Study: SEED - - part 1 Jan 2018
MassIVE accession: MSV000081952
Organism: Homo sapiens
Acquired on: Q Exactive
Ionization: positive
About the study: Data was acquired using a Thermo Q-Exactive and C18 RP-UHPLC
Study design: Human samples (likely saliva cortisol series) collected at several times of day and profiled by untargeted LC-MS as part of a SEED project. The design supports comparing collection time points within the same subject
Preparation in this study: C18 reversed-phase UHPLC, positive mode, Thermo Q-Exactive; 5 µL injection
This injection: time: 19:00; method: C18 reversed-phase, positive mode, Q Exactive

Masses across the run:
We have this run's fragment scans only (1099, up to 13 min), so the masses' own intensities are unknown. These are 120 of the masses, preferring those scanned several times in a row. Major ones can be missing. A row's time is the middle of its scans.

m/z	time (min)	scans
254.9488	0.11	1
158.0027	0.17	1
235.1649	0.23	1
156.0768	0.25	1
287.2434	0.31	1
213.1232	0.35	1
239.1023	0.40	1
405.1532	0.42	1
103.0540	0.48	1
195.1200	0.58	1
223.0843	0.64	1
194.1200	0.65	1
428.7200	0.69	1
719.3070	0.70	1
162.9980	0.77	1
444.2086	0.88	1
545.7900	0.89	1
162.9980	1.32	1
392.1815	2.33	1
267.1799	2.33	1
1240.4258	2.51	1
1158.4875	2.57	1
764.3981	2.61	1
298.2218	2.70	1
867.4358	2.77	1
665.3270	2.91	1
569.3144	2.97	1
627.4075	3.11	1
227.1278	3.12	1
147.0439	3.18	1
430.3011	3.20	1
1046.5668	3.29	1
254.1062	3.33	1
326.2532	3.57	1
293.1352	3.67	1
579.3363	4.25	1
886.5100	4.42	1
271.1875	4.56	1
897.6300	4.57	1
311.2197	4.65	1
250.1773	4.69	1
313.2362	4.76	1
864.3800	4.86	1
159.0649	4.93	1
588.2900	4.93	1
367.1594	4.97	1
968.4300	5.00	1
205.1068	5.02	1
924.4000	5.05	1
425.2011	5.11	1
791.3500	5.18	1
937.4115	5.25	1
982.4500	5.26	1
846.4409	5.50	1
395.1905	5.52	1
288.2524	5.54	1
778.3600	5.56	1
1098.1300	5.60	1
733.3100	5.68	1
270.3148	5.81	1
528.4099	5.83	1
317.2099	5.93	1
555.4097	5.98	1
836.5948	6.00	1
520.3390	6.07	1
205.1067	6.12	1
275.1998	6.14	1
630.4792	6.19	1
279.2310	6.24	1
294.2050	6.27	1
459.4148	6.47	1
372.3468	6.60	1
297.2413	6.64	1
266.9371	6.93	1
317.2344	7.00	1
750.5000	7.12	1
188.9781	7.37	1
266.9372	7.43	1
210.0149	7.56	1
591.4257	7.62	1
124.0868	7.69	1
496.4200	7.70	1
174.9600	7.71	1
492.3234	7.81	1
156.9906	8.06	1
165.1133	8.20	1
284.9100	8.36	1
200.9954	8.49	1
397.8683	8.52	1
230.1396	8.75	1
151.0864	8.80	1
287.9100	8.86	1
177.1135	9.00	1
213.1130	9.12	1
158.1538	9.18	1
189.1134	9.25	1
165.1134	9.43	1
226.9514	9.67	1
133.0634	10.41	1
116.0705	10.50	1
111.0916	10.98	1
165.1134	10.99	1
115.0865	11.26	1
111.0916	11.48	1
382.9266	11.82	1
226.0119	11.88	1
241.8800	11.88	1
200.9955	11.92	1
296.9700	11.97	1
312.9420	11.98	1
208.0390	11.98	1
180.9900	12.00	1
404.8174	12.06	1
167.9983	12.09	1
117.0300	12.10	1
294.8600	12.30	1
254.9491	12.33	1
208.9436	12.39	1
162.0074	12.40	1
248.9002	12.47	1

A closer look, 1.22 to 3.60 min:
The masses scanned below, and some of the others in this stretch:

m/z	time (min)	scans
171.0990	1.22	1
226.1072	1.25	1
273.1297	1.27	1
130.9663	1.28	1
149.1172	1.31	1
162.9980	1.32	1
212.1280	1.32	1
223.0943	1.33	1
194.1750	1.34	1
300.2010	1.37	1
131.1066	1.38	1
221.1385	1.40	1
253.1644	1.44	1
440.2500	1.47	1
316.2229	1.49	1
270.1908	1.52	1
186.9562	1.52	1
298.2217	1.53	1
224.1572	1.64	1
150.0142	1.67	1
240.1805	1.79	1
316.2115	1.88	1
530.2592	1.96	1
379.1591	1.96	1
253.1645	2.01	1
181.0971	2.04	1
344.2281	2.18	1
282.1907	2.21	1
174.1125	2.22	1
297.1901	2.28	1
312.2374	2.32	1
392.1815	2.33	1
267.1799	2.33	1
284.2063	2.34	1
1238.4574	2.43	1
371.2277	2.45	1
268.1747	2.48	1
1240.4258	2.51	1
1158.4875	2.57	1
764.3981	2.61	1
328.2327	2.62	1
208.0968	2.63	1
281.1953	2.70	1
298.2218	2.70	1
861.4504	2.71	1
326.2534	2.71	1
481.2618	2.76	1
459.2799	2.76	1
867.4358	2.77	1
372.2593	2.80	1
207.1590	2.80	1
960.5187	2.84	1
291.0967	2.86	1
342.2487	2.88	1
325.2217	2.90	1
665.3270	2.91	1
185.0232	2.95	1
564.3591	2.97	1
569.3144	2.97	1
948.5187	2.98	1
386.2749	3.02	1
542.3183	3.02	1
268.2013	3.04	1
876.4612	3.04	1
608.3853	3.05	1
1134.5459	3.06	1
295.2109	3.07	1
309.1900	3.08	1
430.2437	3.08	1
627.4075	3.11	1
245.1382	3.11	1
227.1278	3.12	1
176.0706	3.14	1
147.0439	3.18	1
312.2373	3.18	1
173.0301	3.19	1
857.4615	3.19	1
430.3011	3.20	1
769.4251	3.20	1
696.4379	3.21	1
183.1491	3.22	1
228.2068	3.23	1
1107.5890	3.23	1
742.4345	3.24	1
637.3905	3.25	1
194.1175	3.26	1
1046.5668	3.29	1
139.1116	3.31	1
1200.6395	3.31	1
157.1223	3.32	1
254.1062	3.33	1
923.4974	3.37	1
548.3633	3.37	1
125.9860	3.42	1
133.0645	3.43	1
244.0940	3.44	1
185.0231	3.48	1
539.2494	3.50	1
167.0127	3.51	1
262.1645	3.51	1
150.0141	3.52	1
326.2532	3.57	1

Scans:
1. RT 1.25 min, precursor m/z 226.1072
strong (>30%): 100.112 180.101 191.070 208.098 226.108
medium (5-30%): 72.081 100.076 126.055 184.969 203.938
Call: Composition C11H16NO4+; not identified further. Confidence 0.99.
Assigned peaks:
  72.081 = C4H10N+ (C7H6O4 lost)
  100.076 = C5H10NO+ (C6H6O3 lost)
  126.055 = C6H8NO2+ (C5H8O2 lost)
  180.101 = C10H14NO2+ (CH2O2 lost)
  191.070 = C11H11O3+ (H2O + NH3 lost)
  208.098 = C11H14NO3+ (H2O lost)
  226.108 = precursor

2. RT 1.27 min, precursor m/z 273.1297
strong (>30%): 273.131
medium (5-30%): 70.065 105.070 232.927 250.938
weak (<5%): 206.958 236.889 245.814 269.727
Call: Fragments with one fitting formula: 105.070 C8H9+, 70.065 C4H8N+. Often a marker: 70.065 (proline immonium); isomers are possible. No formula scored well. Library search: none.

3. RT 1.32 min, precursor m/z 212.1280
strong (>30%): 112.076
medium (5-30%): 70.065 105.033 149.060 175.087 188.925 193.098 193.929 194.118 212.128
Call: Composition C11H18NO3+; not identified further. Confidence 1.00.
Assigned peaks:
  70.065 = C4H8N+ (C7H10O3 lost)
  105.033 = C7H5O+
  112.076 = C6H10NO+ (C5H8O2 lost)
  149.060 = C9H9O2+
  194.118 = C11H16NO2+ (H2O lost)
  212.128 = precursor

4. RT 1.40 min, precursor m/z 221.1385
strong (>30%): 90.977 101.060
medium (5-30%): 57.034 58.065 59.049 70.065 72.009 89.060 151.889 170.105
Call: Fragments with one fitting formula: 101.060 C5H9O2+, 89.060 C4H9O2+, 70.065 C4H8N+, 59.049 C3H7O+, 58.065 C3H8N+, 57.034 C3H5O+. No formula scored well. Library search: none.

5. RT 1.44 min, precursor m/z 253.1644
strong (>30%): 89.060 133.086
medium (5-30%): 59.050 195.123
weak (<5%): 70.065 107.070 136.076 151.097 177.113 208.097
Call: Level 3: related to the [M+H]+ ion of Tetraethyleneglycol monobutyl ether, CCCCOCCOCCOCCOCCO, with +O -CH2 (+1.9793 Da). 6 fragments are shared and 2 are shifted. So [M+H]+ of C11H24O6. The scaffold is a hypothesis.
Assigned peaks:
  59.050 = C3H7O+ (C8H18O5 lost)
  89.060 = C4H9O2+ (C7H16O4 lost)
  107.070 = C4H11O3+ (C7H14O3 lost)
  133.086 = C6H13O3+ (C5H12O3 lost)
  151.097 = C6H15O4+ (C5H10O2 lost)
  177.113 = C8H17O4+ (C3H8O2 lost)
  195.123 = C8H19O5+ (C3H6O lost)

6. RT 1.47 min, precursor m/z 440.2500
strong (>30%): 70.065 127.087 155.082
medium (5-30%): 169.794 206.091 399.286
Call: C20H34N5O6+; most likely C20H33N5O6 as [M+H]+. No structure assigned. Confidence 0.98. Class: Polypeptides.
Chance of each structure for C20H33N5O6 [M+H]+:
  CCC(C)C(NC(=O)C1CCCN1C(=O)C1CCCN1C(=O)CN)C(=O)NCC(=O)O (in silico) 0.08
  CC(C)CC(NC(=O)C1CCCN1C(=O)C1CCCN1C(=O)CN)C(=O)NCC(=O)O (in silico) 0.04
  something else 0.88
Assigned peaks:
  70.065 = C4H8N+
  127.087 = C6H11N2O+
  155.082 = C7H11N2O2+

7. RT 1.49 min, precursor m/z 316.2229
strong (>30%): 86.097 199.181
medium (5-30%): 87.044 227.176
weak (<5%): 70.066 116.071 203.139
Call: C15H30N3O4+; most likely C15H29N3O4 as [M+H]+. No structure assigned. Confidence 1.00. Class: Polypeptides.
Chance of each structure for C15H29N3O4 [M+H]+:
  Ile-Ile-Ala, CCC(C)C(N)C(=O)NC(C(=O)NC(C)C(=O)O)C(C)CC 0.09
  Leu-Leu-Ala, CC(C)CC(N)C(=O)NC(CC(C)C)C(=O)NC(C)C(=O)O 0.06
  Ile-Leu-Ala, CCC(C)C(N)C(=O)NC(CC(C)C)C(=O)NC(C)C(=O)O 0.06
  Leu-Ile-Ala, CCC(C)C(NC(=O)C(N)CC(C)C)C(=O)NC(C)C(=O)O 0.05
  something else 0.74
Assigned peaks:
  70.066 = C4H8N+
  86.097 = C5H12N+
  87.044 = C4H7O2+
  199.181 = C11H23N2O+ (C4H7NO3 lost)
  203.139 = C9H19N2O3+ (C6H11NO lost)
  227.176 = C12H23N2O2+ (C3H7NO2 lost)

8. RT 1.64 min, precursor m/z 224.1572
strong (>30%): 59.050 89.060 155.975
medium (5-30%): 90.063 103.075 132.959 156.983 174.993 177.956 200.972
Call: C10H23O5+; most likely C10H22O5 as [M+H]+. No structure assigned. Confidence 0.88. Class: Organooxygen compounds. What was isolated is the M+1 isotope of that ion.

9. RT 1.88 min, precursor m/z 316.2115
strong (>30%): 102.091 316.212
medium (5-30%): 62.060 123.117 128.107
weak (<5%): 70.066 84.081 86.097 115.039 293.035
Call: C16H30NO5+; most likely C16H29NO5 as [M+H]+. No structure assigned. Confidence 0.90. Class: Fatty Acyls.
Chance of each structure for C16H29NO5 [M+H]+:
  COC(=O)CCC(=O)OCCN1C(C)(C)CC(O)CC1(C)C 0.11
  CC1(C)CC(OC(=O)CCCC(=O)O)CC(C)(C)N1CCO (in silico) 0.03
  COC(=O)CCC(=O)OC1CC(C)(C)N(CCO)C(C)(C)C1 (in silico) 0.03
  something else 0.83
Assigned peaks:
  62.060 = C2H8NO+
  70.066 = C4H8N+
  84.081 = C5H10N+
  102.091 = C5H12NO+
  115.039 = C5H7O3+
  123.117 = C9H15+ (C7H15NO5 lost)
  128.107 = C7H14NO+ (C9H16O4 lost)
  316.212 = precursor

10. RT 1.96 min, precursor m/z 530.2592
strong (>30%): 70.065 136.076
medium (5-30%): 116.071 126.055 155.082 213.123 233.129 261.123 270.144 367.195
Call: C26H36N5O7+; most likely C26H35N5O7 as [M+H]+. No structure assigned. Confidence 1.00. Class: Polypeptides.
Chance of each structure for C26H35N5O7 [M+H]+:
  NC(Cc1ccc(O)cc1)C(=O)N1CCCC1C(=O)N1CCCC1C(=O)NCC(=O)N1CCCC1C(=O)O (in silico) 0.19
  something else 0.81
Assigned peaks:
  70.065 = C4H8N+
  116.071 = C5H10NO2+
  126.055 = C6H8NO2+
  136.076 = C8H10NO+
  155.082 = C7H11N2O2+
  213.123 = C10H17N2O3+
  233.129 = C13H17N2O2+
  261.123 = C14H17N2O3+
  270.144 = C12H20N3O4+

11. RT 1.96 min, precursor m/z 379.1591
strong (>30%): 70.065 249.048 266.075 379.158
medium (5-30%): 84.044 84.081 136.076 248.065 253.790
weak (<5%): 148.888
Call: Tentative composition C15H24N4NaO6+. Confidence 0.54.
Assigned peaks:
  70.065 = C4H8N+
  84.044 = C4H6NO+
  84.081 = C5H10N+
  136.076 = C8H10NO+
  248.065 = C9H11N3NaO4+ (C6H13NO2 lost)
  249.048 = C9H10N2NaO5+ (C6H14N2O lost)
  266.075 = C9H13N3NaO5+ (C6H11NO lost)
  379.158 = precursor

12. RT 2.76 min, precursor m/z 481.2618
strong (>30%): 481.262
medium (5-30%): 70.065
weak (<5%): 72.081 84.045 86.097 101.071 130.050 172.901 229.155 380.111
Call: Fragments with one fitting formula: 130.050 C5H8NO3+, 101.071 C4H9N2O+, 86.097 C5H12N+, 84.045 C4H6NO+, 72.081 C4H10N+, 70.065 C4H8N+. Often a marker: 86.097 (leucine or isoleucine immonium), 84.045 (glutamate or glutamine fragment), 70.065 (proline immonium); isomers are possible. No formula scored well. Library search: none.

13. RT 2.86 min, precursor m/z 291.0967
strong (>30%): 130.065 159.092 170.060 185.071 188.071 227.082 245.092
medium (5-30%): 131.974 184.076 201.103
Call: Tentatively Malonyltryptophan, O=C(O)CC(=O)NC(Cc1c[nH]c2ccccc12)C(=O)O (C14H14N2O5, [M+H]+). Confidence 0.66. Class: Carboxylic acids and derivatives.
Chance of each structure for C14H14N2O5 [M+H]+:
  Malonyltryptophan, O=C(O)CC(=O)NC(Cc1c[nH]c2ccccc12)C(=O)O 0.66
  something else 0.34
Assigned peaks:
  130.065 = C9H8N+ (C5H7NO5 lost)
  159.092 = C10H11N2+ (C4H4O5 lost)
  170.060 = C11H8NO+ (C3H7NO4 lost)
  184.076 = C12H10NO+ (C2H5NO4 lost)
  185.071 = C11H9N2O+ (C3H6O4 lost)
  188.071 = C11H10NO2+ (C3H5NO3 lost)
  201.103 = C12H13N2O+ (C2H2O4 lost)
  227.082 = C13H11N2O2+ (CH2O2 + H2O lost)
  245.092 = C13H13N2O3+ (CH2O2 lost)

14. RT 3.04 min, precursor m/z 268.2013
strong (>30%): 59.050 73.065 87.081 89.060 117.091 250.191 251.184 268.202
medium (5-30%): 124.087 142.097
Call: Tentative composition C14H26N3O2+. Confidence 0.74.
Assigned peaks:
  59.050 = C3H7O+
  73.065 = C4H9O+ (C10H17N3O lost)
  87.081 = C5H11O+ (C9H15N3O lost)
  117.091 = C6H13O2+ (C8H13N3 lost)
  124.087 = C6H10N3+ (C8H16O2 lost)
  142.097 = C6H12N3O+ (C8H14O lost)
  250.191 = C14H24N3O+ (H2O lost)
  268.202 = precursor

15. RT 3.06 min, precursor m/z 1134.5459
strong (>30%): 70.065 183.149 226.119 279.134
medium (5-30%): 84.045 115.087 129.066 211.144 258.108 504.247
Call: Tentative composition C54H76N11O16+. Confidence 0.61.
Assigned peaks:
  70.065 = C4H8N+
  84.045 = C4H6NO+
  115.087 = C5H11N2O+
  129.066 = C5H9N2O2+
  183.149 = C10H19N2O+
  211.144 = C11H19N2O2+
  226.119 = C10H16N3O3+
  258.108 = C10H16N3O5+

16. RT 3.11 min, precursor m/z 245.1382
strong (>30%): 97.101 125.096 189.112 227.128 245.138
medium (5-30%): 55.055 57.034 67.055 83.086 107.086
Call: Composition C12H21O5+; not identified further. Confidence 1.00.
Assigned peaks:
  55.055 = C4H7+ (C8H14O5 lost)
  57.034 = C3H5O+ (C9H16O4 lost)
  67.055 = C5H7+ (C7H14O5 lost)
  83.086 = C6H11+ (C6H10O5 lost)
  97.101 = C7H13+ (C5H8O5 lost)
  107.086 = C8H11+ (C4H10O5 lost)
  125.096 = C8H13O+ (C4H8O4 lost)
  189.112 = C9H17O4+ (C3H4O lost)
  227.128 = C12H19O4+ (H2O lost)
  245.138 = precursor

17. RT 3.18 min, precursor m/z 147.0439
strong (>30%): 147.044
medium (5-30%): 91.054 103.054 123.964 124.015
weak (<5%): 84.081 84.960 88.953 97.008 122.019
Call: Composition C9H7O2+; not identified further. Confidence 0.93.
Assigned peaks:
  91.054 = C7H7+ (C2O2 lost)
  103.054 = C8H7+ (CO2 lost)
  147.044 = precursor

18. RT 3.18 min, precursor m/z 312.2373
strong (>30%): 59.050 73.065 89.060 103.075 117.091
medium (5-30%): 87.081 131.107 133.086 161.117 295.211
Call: [M+NH4]+ of C14H30O6; a weak lead is COCCCOCCOCCOCCOCCCOC or something close to it. Confidence 0.52. Class: Organooxygen compounds.
Assigned peaks:
  59.050 = C3H7O+
  73.065 = C4H9O+
  87.081 = C5H11O+
  89.060 = C4H9O2+
  103.075 = C5H11O2+
  117.091 = C6H13O2+
  131.107 = C7H15O2+
  133.086 = C6H13O3+
  161.117 = C8H17O3+
  295.211 = C14H31O6+ (NH3 lost)

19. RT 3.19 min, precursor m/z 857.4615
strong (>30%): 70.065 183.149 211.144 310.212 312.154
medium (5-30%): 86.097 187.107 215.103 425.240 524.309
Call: C38H65N8O14+; most likely C38H64N8O14 as [M+H]+. No structure assigned. Confidence 0.98.
Assigned peaks:
  70.065 = C4H8N+
  86.097 = C5H12N+
  183.149 = C10H19N2O+
  187.107 = C8H15N2O3+
  211.144 = C11H19N2O2+
  310.212 = C16H28N3O3+
  312.154 = C14H22N3O5+

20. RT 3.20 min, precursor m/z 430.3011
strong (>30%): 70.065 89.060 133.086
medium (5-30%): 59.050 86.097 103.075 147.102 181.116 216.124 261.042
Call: Composition C19H44NO9+; not identified further. Confidence 0.98. Class: Organooxygen compounds.
Assigned peaks:
  59.050 = C3H7O+
  89.060 = C4H9O2+
  103.075 = C5H11O2+
  133.086 = C6H13O3+
  147.102 = C7H15O3+
  216.124 = C10H18NO4+

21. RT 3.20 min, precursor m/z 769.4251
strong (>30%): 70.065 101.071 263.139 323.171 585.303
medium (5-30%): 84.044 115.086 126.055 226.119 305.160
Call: C38H57N8O9+; most likely C38H56N8O9 as [M+H]+. No structure assigned. Confidence 0.83. Class: Carboxylic acids and derivatives.
Assigned peaks:
  70.065 = C4H8N+
  84.044 = C4H6NO+
  101.071 = C4H9N2O+
  115.086 = C5H11N2O+
  126.055 = C6H8NO2+
  226.119 = C10H16N3O3+
  263.139 = C14H19N2O3+

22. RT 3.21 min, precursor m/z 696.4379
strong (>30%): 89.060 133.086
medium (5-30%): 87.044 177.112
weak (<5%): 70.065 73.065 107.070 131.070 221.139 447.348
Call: Likely HO-PEG15-OH, OCCOCCOCCOCCOCCOCCOCCOCCOCCOCCOCCOCCOCCOCCOCCO (C30H62O16, [M+NH4]+). Confidence 0.89. Class: Organooxygen compounds.
Chance of each structure for C30H62O16 [M+NH4]+:
  HO-PEG15-OH, OCCOCCOCCOCCOCCOCCOCCOCCOCCOCCOCCOCCOCCOCCOCCO 0.89
  something else 0.11
Assigned peaks:
  87.044 = C4H7O2+
  89.060 = C4H9O2+
  131.070 = C6H11O3+
  133.086 = C6H13O3+
  177.112 = C8H17O4+

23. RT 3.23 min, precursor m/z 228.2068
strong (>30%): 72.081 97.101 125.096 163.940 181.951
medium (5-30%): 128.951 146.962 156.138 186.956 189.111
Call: Tentative composition C12H26N3O+. The call may need more than this one scan.

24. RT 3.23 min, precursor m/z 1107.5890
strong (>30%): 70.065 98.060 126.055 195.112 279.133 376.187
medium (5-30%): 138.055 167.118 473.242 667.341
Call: Fragments with one fitting formula: 98.060 C5H8NO+, 70.065 C4H8N+. Often a marker: 70.065 (proline immonium); isomers are possible. No formula scored well. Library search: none.

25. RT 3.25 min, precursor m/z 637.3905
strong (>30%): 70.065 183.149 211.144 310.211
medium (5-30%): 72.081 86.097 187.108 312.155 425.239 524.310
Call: C31H53N6O8+; most likely C31H52N6O8 as [M+H]+. No structure assigned. Confidence 0.99.
Assigned peaks:
  70.065 = C4H8N+
  72.081 = C4H10N+
  86.097 = C5H12N+
  183.149 = C10H19N2O+
  187.108 = C8H15N2O3+
  211.144 = C11H19N2O2+
  312.155 = C14H22N3O5+
  425.239 = C20H33N4O6+

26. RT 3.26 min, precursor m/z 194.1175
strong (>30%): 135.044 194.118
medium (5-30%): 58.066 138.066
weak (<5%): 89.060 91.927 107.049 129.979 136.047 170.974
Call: Tentatively (4-carboxyphenyl)methyl-trimethylazanium, C[N+](C)(C)Cc1ccc(C(=O)O)cc1 (C11H16NO2, [M]+). Confidence 0.56.
Chance of each structure for C11H16NO2 [M]+:
  (4-carboxyphenyl)methyl-trimethylazanium, C[N+](C)(C)Cc1ccc(C(=O)O)cc1 0.56
  (3-carboxyphenyl)methyl-trimethylazanium, C[N+](C)(C)Cc1cccc(C(=O)O)c1 0.06
  something else 0.38
Assigned peaks:
  58.066 = C3H8N+ (C8H8O2 lost)
  135.044 = C8H7O2+ (C3H9N lost)
  194.118 = precursor

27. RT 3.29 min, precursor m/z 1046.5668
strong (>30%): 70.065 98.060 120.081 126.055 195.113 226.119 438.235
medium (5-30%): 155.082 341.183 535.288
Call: Fragments with one fitting formula: 120.081 C8H10N+, 70.065 C4H8N+. Often a marker: 120.081 (phenylalanine immonium), 70.065 (proline immonium); isomers are possible. No formula scored well. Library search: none.

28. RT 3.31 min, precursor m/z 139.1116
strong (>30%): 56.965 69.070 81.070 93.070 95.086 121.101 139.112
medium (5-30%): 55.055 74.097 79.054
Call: Composition C9H15O+; not identified further. Confidence 1.00.
Chance of each structure:
  Trans,cis-2,6-Nonadienal, CCC=CCCC=CC=O as [M+H]+ 0.10
  4-Hydroxynonenal, CCCCCC(O)C=CC=O as [M+H-H2O]+ 0.05
  2-prop-2-enylcyclohexan-1-one, C=CCC1CCCCC1=O as [M+H]+ 0.03
  something else 0.82
Assigned peaks:
  55.055 = C4H7+ (C5H8O lost)
  69.070 = C5H9+ (C4H6O lost)
  79.054 = C6H7+ (C3H8O lost)
  81.070 = C6H9+ (C3H6O lost)
  93.070 = C7H9+ (C2H6O lost)
  95.086 = C7H11+ (C2H4O lost)
  121.101 = C9H13+ (H2O lost)
  139.112 = precursor

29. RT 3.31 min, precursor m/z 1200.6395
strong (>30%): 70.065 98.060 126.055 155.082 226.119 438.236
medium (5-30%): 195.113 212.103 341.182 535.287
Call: Tentative composition C59H86N13O14+. Confidence 0.53.
Assigned peaks:
  70.065 = C4H8N+
  98.060 = C5H8NO+
  126.055 = C6H8NO2+
  155.082 = C7H11N2O2+
  195.113 = C10H15N2O2+
  212.103 = C9H14N3O3+
  226.119 = C10H16N3O3+

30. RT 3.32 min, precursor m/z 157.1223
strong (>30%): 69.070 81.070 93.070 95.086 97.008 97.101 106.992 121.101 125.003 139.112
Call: [M+H]+ of C9H16O2; a weak lead is Delta-nonalactone, CCCCC1CCCC(=O)O1 or something close to it. Confidence 0.50. Class: Lactones.
Chance of each structure for C9H16O2 [M+H]+:
  Delta-nonalactone, CCCCC1CCCC(=O)O1 0.28
  -Nonanolactone, CCCCCC1CCC(=O)O1 0.14
  3-Methyl-4-octanolide, CCCCC1OC(=O)CC1C 0.05
  4-Hydroxynonenal, CCCCCC(O)C=CC=O 0.03
  something else 0.50
Assigned peaks:
  69.070 = C5H9+ (C4H8O2 lost)
  81.070 = C6H9+ (C3H8O2 lost)
  93.070 = C7H9+
  95.086 = C7H11+ (C2H6O2 lost)
  97.101 = C7H13+ (C2H4O2 lost)
  121.101 = C9H13+ (2 H2O lost)
  139.112 = C9H15O+ (H2O lost)

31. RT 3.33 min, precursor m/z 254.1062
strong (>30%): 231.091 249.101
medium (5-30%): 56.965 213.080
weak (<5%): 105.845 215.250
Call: Likely metal adduct ion. Confidence 0.59.

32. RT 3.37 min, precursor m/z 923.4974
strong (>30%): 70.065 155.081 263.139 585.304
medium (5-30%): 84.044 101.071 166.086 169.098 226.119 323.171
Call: C45H67N10O11+; most likely C45H66N10O11 as [M+H]+. No structure assigned. Confidence 0.84. Class: Polypeptides.
Assigned peaks:
  70.065 = C4H8N+
  84.044 = C4H6NO+
  101.071 = C4H9N2O+
  155.081 = C7H11N2O2+
  166.086 = C9H12NO2+
  169.098 = C8H13N2O2+
  226.119 = C10H16N3O3+
  263.139 = C14H19N2O3+

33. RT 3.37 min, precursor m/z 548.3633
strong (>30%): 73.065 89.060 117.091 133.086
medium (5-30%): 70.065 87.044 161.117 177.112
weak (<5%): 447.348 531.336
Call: C24H54NO12+; most likely C24H50O12 as [M+NH4]+. No structure assigned. Confidence 0.99. Class: Organooxygen compounds.
Chance of each structure for C24H50O12 [M+NH4]+:
  CCOCCOCCOCCOCCOCCOCCOCCOCCOCCOCCOCCO (in silico) 0.20
  CCC(O)COCCOCCOCCOCCOCCOCCOCCOCCOCCOCCO 0.03
  something else 0.77
Assigned peaks:
  73.065 = C4H9O+
  87.044 = C4H7O2+
  89.060 = C4H9O2+
  117.091 = C6H13O2+
  133.086 = C6H13O3+
  161.117 = C8H17O3+
  177.112 = C8H17O4+

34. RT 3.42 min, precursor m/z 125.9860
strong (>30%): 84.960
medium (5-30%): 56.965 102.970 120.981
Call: Reads as calcium adduct ion (CaC3H4NO2+). Confidence 0.65.

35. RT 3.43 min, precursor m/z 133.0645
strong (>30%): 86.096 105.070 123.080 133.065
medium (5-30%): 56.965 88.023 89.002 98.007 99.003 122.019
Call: Losses from the precursor: CO to 105.070. Fragments with one fitting formula: 105.070 C8H9+, 86.096 C5H12N+. Often a marker: 86.096 (leucine or isoleucine immonium); isomers are possible. No formula scored well. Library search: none.

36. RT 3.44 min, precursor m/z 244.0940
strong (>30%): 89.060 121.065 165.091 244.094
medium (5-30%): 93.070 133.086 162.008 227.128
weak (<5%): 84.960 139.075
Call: C12H15NNaO3+; most likely C12H15NO3 as [M+Na]+. No structure assigned. This ion alone may not settle the call. Confidence 0.84.
Assigned peaks:
  93.070 = C7H9+ (C5H6NNaO3 lost)
  121.065 = C8H9O+ (C4H6NNaO2 lost)
  139.075 = C8H11O2+ (C4H4NNaO lost)
  165.091 = C10H13O2+ (C2H2NNaO lost)
  244.094 = precursor

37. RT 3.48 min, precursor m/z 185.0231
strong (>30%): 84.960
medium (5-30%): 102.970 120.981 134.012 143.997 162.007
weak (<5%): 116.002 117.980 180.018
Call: Reads as calcium adduct ion (CaC5H9N2O3+). Confidence 0.93.

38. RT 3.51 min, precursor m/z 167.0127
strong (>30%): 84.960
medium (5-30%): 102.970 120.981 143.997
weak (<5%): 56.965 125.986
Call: Likely inorganic or metal-containing ion. Confidence 0.80.

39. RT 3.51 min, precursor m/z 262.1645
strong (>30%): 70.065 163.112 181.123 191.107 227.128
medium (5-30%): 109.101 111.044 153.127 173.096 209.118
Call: Composition C12H24NO5+; not identified further. Confidence 1.00.
Assigned peaks:
  109.101 = C8H13+ (C4H11NO5 lost)
  111.044 = C6H7O2+
  153.127 = C10H17O+ (C2H7NO4 lost)
  163.112 = C11H15O+
  173.096 = C12H13O+
  181.123 = C11H17O2+
  191.107 = C12H15O2+
  209.118 = C12H17O3+ (2 H2O + NH3 lost)
  227.128 = C12H19O4+ (H2O + NH3 lost)

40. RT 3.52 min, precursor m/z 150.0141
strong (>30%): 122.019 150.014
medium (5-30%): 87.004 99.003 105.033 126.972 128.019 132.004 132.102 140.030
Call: Reads as magnesium adduct ion (MgC4H7O3Na+). Confidence 0.51.

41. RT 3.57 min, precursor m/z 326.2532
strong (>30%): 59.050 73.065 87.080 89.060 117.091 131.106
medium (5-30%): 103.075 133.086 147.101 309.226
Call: C15H36NO6+; most likely C15H32O6 as [M+NH4]+. No structure assigned. Confidence 1.00. Class: Organooxygen compounds.
Chance of each structure for C15H32O6 [M+NH4]+:
  CCCOCCOCCOCCOCCOCCOCC 0.44
  something else 0.56
Assigned peaks:
  59.050 = C3H7O+
  73.065 = C4H9O+
  87.080 = C5H11O+
  89.060 = C4H9O2+
  103.075 = C5H11O2+
  117.091 = C6H13O2+
  131.106 = C7H15O2+
  133.086 = C6H13O3+
  147.101 = C7H15O3+
  309.226 = C15H33O6+ (NH3 lost)

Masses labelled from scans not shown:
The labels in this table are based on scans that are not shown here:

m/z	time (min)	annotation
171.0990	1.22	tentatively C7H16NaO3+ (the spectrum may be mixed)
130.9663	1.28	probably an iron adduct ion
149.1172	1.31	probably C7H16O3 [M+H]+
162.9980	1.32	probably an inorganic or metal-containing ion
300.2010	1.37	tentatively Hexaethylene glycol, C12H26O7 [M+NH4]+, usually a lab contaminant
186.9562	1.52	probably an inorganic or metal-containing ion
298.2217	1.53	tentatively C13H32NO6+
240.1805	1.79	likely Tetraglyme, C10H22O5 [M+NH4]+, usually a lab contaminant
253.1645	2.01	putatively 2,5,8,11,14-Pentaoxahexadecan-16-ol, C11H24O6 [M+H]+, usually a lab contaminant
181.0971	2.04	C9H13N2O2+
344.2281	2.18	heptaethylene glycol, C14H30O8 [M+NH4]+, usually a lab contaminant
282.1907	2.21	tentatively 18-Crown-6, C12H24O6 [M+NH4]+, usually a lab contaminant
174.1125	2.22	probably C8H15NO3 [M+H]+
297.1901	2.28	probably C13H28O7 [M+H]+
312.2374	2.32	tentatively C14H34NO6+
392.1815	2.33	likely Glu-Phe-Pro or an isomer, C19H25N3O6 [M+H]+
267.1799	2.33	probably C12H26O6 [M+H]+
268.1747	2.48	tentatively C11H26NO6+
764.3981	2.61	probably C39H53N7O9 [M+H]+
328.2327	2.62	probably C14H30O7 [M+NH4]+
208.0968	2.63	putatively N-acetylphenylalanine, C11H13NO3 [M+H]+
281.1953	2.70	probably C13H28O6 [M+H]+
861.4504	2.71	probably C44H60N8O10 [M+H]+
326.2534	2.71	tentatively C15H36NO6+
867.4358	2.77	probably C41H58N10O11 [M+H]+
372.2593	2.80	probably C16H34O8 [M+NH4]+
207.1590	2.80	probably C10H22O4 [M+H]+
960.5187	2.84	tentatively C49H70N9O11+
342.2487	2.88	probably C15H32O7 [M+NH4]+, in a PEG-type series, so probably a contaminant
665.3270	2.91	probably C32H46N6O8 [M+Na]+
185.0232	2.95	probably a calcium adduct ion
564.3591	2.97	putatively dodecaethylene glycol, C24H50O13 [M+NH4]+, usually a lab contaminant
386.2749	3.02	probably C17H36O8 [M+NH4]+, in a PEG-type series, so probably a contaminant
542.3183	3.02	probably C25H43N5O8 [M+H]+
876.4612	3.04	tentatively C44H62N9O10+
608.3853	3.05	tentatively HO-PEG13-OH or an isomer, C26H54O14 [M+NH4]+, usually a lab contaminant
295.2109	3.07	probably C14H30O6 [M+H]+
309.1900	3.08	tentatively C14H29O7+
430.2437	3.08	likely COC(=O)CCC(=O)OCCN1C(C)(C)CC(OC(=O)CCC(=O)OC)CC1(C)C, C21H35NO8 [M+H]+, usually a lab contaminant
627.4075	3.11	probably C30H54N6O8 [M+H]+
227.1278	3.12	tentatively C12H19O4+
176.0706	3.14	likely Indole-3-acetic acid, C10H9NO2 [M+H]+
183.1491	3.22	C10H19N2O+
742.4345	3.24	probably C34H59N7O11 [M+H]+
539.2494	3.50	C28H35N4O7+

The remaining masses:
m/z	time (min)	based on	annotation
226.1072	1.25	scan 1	C11H16NO4+
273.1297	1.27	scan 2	no label
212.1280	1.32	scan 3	C11H18NO3+
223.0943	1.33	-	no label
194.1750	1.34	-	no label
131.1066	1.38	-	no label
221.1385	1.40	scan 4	no label
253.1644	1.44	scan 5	probably C11H24O6 [M+H]+
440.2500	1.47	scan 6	probably C20H33N5O6 [M+H]+
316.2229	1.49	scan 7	probably C15H29N3O4 [M+H]+
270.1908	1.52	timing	probably [M+NH4]+ of the molecule that gives 253.1644 (C11H24O6)
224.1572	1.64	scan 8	perhaps an isotope peak of C10H23O5+
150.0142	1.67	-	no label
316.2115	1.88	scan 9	probably C16H29NO5 [M+H]+
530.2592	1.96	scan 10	probably C26H35N5O7 [M+H]+
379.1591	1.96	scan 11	tentatively C15H24N4NaO6+
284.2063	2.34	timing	probably [M+NH4]+ of the molecule that gives 267.1799 (C12H26O6)
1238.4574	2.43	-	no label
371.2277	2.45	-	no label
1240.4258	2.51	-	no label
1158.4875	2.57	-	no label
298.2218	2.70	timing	probably [M+NH4]+ of the molecule that gives 281.1953 (C13H28O6)
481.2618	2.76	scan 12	no label
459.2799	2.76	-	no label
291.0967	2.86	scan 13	tentatively Malonyltryptophan, C14H14N2O5 [M+H]+
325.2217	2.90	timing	probably [M+H]+ of the molecule that gives 342.2487 (C15H32O7), in a PEG-type series, so probably a contaminant
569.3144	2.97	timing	probably [M+Na]+ of the molecule that gives 564.3591 (putatively dodecaethylene glycol), usually a lab contaminant
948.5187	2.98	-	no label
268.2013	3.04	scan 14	tentatively C14H26N3O2+
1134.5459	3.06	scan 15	tentatively C54H76N11O16+
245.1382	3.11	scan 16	C12H21O5+
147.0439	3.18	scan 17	C9H7O2+
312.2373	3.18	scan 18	tentatively COCCCOCCOCCOCCOCCCOC or an isomer, C14H30O6 [M+NH4]+, usually a lab contaminant
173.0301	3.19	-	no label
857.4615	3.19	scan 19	probably C38H64N8O14 [M+H]+
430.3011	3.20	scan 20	C19H44NO9+, in a PEG-type series, so probably a contaminant
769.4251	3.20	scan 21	probably C38H56N8O9 [M+H]+
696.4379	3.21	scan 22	likely HO-PEG15-OH, C30H62O16 [M+NH4]+, usually a lab contaminant
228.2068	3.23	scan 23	tentatively C12H26N3O+
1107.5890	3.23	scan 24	no label
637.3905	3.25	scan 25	probably C31H52N6O8 [M+H]+
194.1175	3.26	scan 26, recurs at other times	tentatively (4-carboxyphenyl)methyl-trimethylazanium, C11H16NO2 [M]+, usually a lab contaminant (perhaps background, or a peak's tail)
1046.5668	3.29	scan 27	no label
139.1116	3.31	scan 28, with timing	probably [M+H-H2O]+ of the molecule that gives 157.1223 (tentatively Delta-nonalactone or an isomer)
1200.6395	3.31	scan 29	tentatively C59H86N13O14+
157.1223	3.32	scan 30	tentatively Delta-nonalactone or an isomer, C9H16O2 [M+H]+
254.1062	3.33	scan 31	probably a metal adduct ion
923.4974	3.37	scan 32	probably C45H66N10O11 [M+H]+
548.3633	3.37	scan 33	probably C24H50O12 [M+NH4]+
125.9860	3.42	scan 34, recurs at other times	probably a calcium adduct ion (perhaps background, or a peak's tail)
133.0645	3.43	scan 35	no label
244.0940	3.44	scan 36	probably C12H15NO3 [M+Na]+
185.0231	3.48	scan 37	probably a calcium adduct ion
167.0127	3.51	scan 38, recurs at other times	probably an inorganic or metal-containing ion (perhaps background, or a peak's tail)
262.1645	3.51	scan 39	C12H24NO5+
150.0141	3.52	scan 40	probably a magnesium adduct ion
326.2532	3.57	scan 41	probably C15H32O6 [M+NH4]+

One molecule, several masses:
- At 1.44 min, 2 masses probably come from one molecule, C11H24O6: 253.1644 [M+H]+ and 270.1908 [M+NH4]+.
- At 2.33 min, 2 masses probably come from one molecule, C12H26O6: 267.1799 [M+H]+ and 284.2063 [M+NH4]+.
- At 2.70 min, 2 masses probably come from one molecule, C13H28O6: 281.1953 [M+H]+ and 298.2218 [M+NH4]+.
- At 2.88 min, 2 masses probably come from one molecule, C15H32O7, in a PEG-type series, so probably a contaminant: 342.2487 [M+NH4]+ and 325.2217 [M+H]+.
- At 2.97 min, 2 masses probably come from one molecule, putatively dodecaethylene glycol (C24H50O13), usually a lab contaminant: 564.3591 [M+NH4]+ and 569.3144 [M+Na]+.
- At 3.32 min, 2 masses probably come from one molecule, tentatively Delta-nonalactone or an isomer (C9H16O2): 157.1223 [M+H]+ and 139.1116 [M+H-H2O]+.